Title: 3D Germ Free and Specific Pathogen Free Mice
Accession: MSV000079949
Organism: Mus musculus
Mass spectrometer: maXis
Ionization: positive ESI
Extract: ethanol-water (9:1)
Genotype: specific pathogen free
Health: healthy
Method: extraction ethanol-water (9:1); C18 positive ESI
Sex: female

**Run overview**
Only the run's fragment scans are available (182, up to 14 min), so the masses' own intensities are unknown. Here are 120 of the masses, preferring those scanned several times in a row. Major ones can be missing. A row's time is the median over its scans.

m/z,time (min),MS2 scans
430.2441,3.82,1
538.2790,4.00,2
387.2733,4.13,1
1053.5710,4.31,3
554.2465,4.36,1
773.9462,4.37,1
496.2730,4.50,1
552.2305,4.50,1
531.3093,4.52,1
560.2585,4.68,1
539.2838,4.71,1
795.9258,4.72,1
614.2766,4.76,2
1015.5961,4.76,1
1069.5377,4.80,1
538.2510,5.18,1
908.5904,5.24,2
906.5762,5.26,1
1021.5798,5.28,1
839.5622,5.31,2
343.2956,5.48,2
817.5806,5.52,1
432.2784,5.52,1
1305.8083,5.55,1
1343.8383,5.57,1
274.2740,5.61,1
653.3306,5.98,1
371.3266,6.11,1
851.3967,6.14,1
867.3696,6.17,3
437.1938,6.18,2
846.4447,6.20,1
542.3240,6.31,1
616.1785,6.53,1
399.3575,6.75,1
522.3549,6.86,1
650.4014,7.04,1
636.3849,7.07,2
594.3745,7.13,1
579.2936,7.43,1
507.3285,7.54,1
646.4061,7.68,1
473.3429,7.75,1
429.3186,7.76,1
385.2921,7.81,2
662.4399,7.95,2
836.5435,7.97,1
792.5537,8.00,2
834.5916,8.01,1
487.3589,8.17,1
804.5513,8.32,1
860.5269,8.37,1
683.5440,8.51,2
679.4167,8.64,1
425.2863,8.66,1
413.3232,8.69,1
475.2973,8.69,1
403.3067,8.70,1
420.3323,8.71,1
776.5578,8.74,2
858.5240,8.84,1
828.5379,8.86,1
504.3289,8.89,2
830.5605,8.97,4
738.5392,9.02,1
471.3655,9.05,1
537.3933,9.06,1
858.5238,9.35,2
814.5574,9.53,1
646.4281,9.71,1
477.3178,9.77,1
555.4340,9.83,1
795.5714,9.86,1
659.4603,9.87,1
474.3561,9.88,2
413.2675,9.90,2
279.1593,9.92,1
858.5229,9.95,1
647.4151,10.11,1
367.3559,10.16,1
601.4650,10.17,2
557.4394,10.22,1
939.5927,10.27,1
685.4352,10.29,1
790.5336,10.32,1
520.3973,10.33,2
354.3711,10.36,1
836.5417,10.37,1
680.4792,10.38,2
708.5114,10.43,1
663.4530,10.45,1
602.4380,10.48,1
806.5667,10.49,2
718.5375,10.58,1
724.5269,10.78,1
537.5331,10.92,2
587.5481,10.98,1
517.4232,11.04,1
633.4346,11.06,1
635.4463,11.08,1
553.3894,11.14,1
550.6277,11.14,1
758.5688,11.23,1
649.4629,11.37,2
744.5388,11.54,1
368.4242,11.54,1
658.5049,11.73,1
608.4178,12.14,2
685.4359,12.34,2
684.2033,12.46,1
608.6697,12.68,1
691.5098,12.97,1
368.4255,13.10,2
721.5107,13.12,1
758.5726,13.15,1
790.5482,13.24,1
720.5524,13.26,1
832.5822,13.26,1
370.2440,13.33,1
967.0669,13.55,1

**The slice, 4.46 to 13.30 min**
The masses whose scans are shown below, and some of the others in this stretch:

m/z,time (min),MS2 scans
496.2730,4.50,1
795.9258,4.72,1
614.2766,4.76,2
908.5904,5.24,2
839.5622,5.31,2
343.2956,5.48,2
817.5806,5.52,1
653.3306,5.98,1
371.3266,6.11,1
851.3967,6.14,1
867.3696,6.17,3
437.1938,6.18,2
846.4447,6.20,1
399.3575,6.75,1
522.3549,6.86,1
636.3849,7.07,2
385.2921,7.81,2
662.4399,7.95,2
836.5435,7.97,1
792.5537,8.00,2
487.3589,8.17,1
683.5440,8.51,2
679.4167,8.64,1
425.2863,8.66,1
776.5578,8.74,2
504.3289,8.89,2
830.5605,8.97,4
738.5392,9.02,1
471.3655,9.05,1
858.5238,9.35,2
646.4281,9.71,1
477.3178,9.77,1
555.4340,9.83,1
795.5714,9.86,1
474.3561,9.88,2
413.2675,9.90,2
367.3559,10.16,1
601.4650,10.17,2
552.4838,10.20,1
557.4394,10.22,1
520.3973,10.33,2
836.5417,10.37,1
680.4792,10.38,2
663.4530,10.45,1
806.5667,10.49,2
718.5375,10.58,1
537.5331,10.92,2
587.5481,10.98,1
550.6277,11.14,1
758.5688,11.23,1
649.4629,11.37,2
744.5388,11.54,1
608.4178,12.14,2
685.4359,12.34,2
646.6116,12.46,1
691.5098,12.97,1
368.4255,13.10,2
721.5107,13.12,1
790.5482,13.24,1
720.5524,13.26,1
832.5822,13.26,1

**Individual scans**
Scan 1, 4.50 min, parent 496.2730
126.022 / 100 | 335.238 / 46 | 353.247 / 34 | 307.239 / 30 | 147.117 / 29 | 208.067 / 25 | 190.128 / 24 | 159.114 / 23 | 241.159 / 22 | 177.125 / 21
Composition C26H42NO6S+; not identified further. (p = 0.99). Likely class: Steroids and steroid derivatives.
Assigned peaks:
  m/z 126.022 C2H8NO3S+
  m/z 147.117 C11H15+
  m/z 241.159 C17H21O+
  m/z 335.238 C24H31O+
  m/z 353.247 C24H33O2+

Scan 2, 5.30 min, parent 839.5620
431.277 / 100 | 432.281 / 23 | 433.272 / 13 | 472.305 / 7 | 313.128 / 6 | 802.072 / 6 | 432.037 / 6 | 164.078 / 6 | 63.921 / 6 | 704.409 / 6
Composition C48H80NaO10+; not identified further. (p = 0.92).
Assigned peaks:
  m/z 313.128 C15H21O7+

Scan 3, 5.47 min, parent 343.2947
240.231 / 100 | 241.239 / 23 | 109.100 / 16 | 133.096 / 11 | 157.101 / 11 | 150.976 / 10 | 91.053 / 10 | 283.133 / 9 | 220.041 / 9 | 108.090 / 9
Composition C19H39N2O3+; not identified further. (p = 0.99). Likely class: Carboxylic acids and derivatives.
Assigned peaks:
  m/z 91.053 C7H7+
  m/z 157.101 C12H13+
  m/z 240.231 C15H30NO+

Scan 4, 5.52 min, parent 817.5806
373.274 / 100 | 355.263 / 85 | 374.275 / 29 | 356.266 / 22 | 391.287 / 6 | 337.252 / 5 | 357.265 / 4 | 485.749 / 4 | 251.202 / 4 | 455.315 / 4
Composition C48H81O10+; not identified further. (p = 1.00). Likely class: Steroids and steroid derivatives.
Assigned peaks:
  m/z 337.252 C24H33O+
  m/z 355.263 C24H35O2+
  m/z 373.274 C24H37O3+
  m/z 391.287 C24H39O4+

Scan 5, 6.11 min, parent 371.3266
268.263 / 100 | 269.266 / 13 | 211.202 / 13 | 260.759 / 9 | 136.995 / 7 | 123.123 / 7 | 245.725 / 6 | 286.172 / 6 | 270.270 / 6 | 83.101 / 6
Composition C21H43N2O3+; not identified further. (p = 0.95).
Assigned peaks:
  m/z 268.263 C17H34NO+

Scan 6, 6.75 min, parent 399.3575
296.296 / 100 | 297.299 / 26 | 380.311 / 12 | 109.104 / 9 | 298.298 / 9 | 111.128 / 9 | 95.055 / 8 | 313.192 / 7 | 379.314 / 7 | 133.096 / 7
C23H47N2O3+; most likely C23H46N2O3 as [M+H]+. No structure assigned. (p = 0.93). Likely class: Carboxylic acids and derivatives.
Assigned peaks:
  m/z 133.096 C5H13N2O2+
  m/z 296.296 C19H38NO+
Ranked candidates for C23H46N2O3 [M+H]+:
  pendecamaine, CCCCCCCCCCCCCCCC(=O)NCCC[N+](C)(C)CC(=O)[O-], p=0.49
  not listed, p=0.51

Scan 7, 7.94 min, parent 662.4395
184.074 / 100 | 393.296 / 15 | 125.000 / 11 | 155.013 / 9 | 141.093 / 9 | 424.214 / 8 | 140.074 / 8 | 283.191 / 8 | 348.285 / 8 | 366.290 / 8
A weak lead: PS O-28:2, C34H64NO9P, [M+H]+. This scan alone may not settle the call. (p = 0.69).
Assigned peaks:
  m/z 125.000 C2H6O4P+
  m/z 184.074 C5H15NO4P+
  m/z 283.191 C16H27O4+

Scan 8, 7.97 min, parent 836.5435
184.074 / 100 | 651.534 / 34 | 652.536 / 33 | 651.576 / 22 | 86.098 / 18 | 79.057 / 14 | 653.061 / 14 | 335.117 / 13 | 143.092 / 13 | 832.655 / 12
Fragments are those of a phosphatidylserine. Mass fits PS 40:6, C46H78NO10P, as [M+H]+.
Assigned peaks:
  m/z 335.117 C20H17NO4+•

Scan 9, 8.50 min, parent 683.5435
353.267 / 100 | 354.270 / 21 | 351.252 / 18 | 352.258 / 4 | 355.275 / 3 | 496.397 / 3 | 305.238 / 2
Composition C38H76NaO8+; not identified further. (p = 0.92)

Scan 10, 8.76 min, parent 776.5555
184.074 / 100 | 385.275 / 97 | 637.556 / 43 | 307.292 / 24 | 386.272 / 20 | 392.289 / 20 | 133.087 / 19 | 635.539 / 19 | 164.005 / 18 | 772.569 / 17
Tentative composition C45H79NO7P+. (p = 0.58). Likely class: Glycerophospholipids.
Assigned peaks:
  m/z 184.074 C5H15NO4P+
  m/z 385.275 C25H37O3+
  m/z 635.539 C43H71O3+
  m/z 637.556 C43H73O3+

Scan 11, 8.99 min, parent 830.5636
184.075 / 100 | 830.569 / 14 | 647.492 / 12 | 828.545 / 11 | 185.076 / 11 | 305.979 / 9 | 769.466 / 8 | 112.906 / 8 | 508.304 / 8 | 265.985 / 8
[M+H]+ of PC 40:8, C48H80NO8P (rule-based lipid annotation).
Assigned peaks:
  m/z 184.075 C12H10NO+
  m/z 830.569 precursor

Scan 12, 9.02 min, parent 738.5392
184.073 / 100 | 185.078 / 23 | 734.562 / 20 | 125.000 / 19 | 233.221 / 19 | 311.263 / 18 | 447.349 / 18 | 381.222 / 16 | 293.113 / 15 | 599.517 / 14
Level 3: PC O-34:5 | C42H76NO7P | [M+H]+.
Assigned peaks:
  m/z 125.000 C2H6O4P+
  m/z 184.073 C5H15NO4P+
  m/z 293.113 C12H22O6P+
  m/z 381.222 C28H29O+
  m/z 447.349 C28H47O4+
  m/z 599.517 C36H72O4P+

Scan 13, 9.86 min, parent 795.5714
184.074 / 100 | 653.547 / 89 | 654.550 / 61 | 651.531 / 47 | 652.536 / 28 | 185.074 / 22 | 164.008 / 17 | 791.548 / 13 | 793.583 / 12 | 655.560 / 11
Mass differences fit C2H8NO4P to 654.550.

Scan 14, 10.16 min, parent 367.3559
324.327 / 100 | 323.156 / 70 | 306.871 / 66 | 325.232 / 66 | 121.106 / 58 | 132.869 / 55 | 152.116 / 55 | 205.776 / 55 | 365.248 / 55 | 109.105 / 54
Tentative composition C24H47O2+. Much of the strong signal is not assigned to this ion.

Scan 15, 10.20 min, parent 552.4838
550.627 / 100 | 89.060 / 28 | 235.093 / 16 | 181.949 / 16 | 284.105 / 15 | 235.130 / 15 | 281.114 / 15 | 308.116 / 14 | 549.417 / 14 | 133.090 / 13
Tentative composition C30H66NO7+. This scan alone may not settle the call. Much of the strong signal is not assigned to this ion.

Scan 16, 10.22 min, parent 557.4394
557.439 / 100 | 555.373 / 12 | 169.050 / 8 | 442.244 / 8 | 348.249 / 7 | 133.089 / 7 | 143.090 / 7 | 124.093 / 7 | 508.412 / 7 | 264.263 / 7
Tentative composition C30H62NaO7+. Another ion of the same compound would help confirm this.

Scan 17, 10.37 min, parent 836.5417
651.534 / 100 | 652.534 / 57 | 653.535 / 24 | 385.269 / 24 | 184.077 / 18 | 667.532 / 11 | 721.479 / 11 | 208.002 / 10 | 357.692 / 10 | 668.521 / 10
Fragments are those of a phosphatidylserine. Mass fits PS 40:6, C46H78NO10P, as [M+H]+.
Assigned peaks:
  m/z 385.269 C18H42O6P+
  m/z 721.479 C41H70O8P+

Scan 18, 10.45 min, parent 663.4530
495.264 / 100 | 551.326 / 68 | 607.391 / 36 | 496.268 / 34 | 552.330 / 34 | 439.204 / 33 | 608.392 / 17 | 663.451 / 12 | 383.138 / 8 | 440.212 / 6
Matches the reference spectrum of Tris(2,4-di-tert-butylphenyl)phosphate. Formula C42H63O4P, ion [M+H]+, structure CC(C)(C)c1ccc(OP(=O)(Oc2ccc(C(C)(C)C)cc2C(C)(C)C)Oc2ccc(C(C)(C)C)cc2C(C)(C)C)c(C(C)(C)C)c1. Class: Organic phosphoric acids and derivatives.
Assigned peaks:
  m/z 439.204 C26H32O4P+
  m/z 495.264 C30H40O4P+
  m/z 551.326 C34H48O4P+
  m/z 607.391 C38H56O4P+ loss of C4H8
  m/z 663.451 precursor

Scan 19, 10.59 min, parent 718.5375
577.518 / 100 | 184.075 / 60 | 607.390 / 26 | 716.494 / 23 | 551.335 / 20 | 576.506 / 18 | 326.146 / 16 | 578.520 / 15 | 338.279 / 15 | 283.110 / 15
Composition C39H77NO8P+; not identified further.

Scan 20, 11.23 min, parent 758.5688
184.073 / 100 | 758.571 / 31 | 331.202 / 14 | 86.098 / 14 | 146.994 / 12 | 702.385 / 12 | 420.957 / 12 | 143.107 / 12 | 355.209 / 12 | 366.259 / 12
Lipid: PC 34:2 (C42H80NO8P, [M+H]+).
Assigned peaks:
  m/z 143.107 C8H15O2+
  m/z 184.073 C5H15NO4P+
  m/z 331.202 C17H32O4P+
  m/z 758.571 precursor

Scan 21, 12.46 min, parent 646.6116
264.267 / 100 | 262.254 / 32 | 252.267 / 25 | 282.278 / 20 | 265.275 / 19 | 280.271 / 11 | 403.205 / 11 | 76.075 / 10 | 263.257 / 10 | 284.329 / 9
Lipid: Cer 42:3;O2 (C42H79NO3, [M+H]+).
Assigned peaks:
  m/z 76.075 C3H10NO+
  m/z 252.267 C17H34N+
  m/z 262.254 C18H32N+
  m/z 282.278 C18H36NO+

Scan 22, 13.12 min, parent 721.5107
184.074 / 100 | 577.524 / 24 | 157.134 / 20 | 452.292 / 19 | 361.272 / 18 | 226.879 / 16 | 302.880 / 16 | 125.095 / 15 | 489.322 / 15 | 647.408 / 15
Small ions: 157.134 C8H17N2O+.

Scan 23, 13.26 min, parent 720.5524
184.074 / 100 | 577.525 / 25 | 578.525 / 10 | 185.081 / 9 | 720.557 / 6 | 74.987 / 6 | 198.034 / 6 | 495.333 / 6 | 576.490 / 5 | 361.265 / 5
Lipid: PC 31:0 (C39H78NO8P, [M+H]+). Sum composition; the individual chains are not resolved.
Assigned peaks:
  m/z 184.074 C5H15NO4P+
  m/z 185.081 C9H13O4+
  m/z 578.525 C33H73NO4P+
  m/z 720.557 precursor

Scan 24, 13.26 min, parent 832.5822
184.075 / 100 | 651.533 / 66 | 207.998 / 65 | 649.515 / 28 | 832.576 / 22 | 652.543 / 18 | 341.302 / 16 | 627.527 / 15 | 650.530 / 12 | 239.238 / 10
C48H83NO8P+; most likely C48H82NO8P as [M+H]+. No structure assigned. (p = 0.75). Likely class: Glycerophospholipids.
Assigned peaks:
  m/z 239.238 C16H31O+
  m/z 832.576 precursor

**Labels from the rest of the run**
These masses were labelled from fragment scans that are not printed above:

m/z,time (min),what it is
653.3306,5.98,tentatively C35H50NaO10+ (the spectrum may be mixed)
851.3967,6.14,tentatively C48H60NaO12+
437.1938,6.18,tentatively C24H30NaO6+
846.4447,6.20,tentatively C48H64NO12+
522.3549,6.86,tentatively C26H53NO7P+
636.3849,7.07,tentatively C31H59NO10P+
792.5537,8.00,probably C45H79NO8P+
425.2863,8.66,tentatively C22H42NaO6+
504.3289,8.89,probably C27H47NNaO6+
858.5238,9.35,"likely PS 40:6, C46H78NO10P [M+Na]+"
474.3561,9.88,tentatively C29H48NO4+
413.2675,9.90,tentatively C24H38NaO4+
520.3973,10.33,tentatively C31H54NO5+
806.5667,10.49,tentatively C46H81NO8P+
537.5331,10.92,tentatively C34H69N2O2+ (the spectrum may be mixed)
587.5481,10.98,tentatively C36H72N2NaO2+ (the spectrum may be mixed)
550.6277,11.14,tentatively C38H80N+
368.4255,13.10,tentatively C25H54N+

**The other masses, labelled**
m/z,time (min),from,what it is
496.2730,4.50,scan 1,C26H42NO6S+
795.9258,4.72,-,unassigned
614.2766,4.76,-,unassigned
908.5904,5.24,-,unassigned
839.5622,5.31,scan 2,C48H80NaO10+
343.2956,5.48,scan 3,C19H39N2O3+
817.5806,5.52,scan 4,C48H81O10+
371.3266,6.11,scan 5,C21H43N2O3+
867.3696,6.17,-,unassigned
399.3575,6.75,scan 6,probably C23H46N2O3 [M+H]+
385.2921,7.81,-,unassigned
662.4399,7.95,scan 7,"tentatively PS O-28:2, C34H64NO9P [M+H]+"
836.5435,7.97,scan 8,"PS 40:6, C46H78NO10P [M+H]+"
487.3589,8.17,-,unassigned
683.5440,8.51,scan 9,C38H76NaO8+
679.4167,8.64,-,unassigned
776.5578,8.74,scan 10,tentatively C45H79NO7P+
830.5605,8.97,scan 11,"PC 40:8, C48H80NO8P [M+H]+"
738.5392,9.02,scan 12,"PC O-34:5, C42H76NO7P [M+H]+"
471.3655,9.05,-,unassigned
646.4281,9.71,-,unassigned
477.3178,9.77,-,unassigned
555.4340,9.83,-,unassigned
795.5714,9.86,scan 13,unassigned
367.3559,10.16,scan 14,tentatively C24H47O2+ (the spectrum may be mixed)
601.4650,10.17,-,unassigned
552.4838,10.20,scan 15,tentatively C30H66NO7+ (the spectrum may be mixed)
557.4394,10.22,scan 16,tentatively C30H62NaO7+
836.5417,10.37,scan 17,"PS 40:6, C46H78NO10P [M+H]+"
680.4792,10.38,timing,"probably [M+NH4]+ of the molecule that gives 663.4530 (putatively Tris(2,4-di-tert-butylphenyl)phosphate), usually a lab contaminant"
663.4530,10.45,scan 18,"putatively Tris(2,4-di-tert-butylphenyl)phosphate, C42H63O4P [M+H]+, usually a lab contaminant"
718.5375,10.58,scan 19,probably C39H77NO8P+
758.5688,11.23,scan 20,"PC 34:2, C42H80NO8P [M+H]+"
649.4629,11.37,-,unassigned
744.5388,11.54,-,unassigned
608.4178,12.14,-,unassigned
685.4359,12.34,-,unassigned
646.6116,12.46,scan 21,"Cer 42:3;O2, C42H79NO3 [M+H]+"
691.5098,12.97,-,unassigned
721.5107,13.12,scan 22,unassigned
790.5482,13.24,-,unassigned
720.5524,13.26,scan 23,"PC 31:0, C39H78NO8P [M+H]+"
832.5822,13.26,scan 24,probably C48H82NO8P [M+H]+

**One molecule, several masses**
- At 10.45 min, 2 masses probably come from one molecule, putatively Tris(2,4-di-tert-butylphenyl)phosphate (C42H63O4P), usually a lab contaminant: 663.4530 [M+H]+ and 680.4792 [M+NH4]+.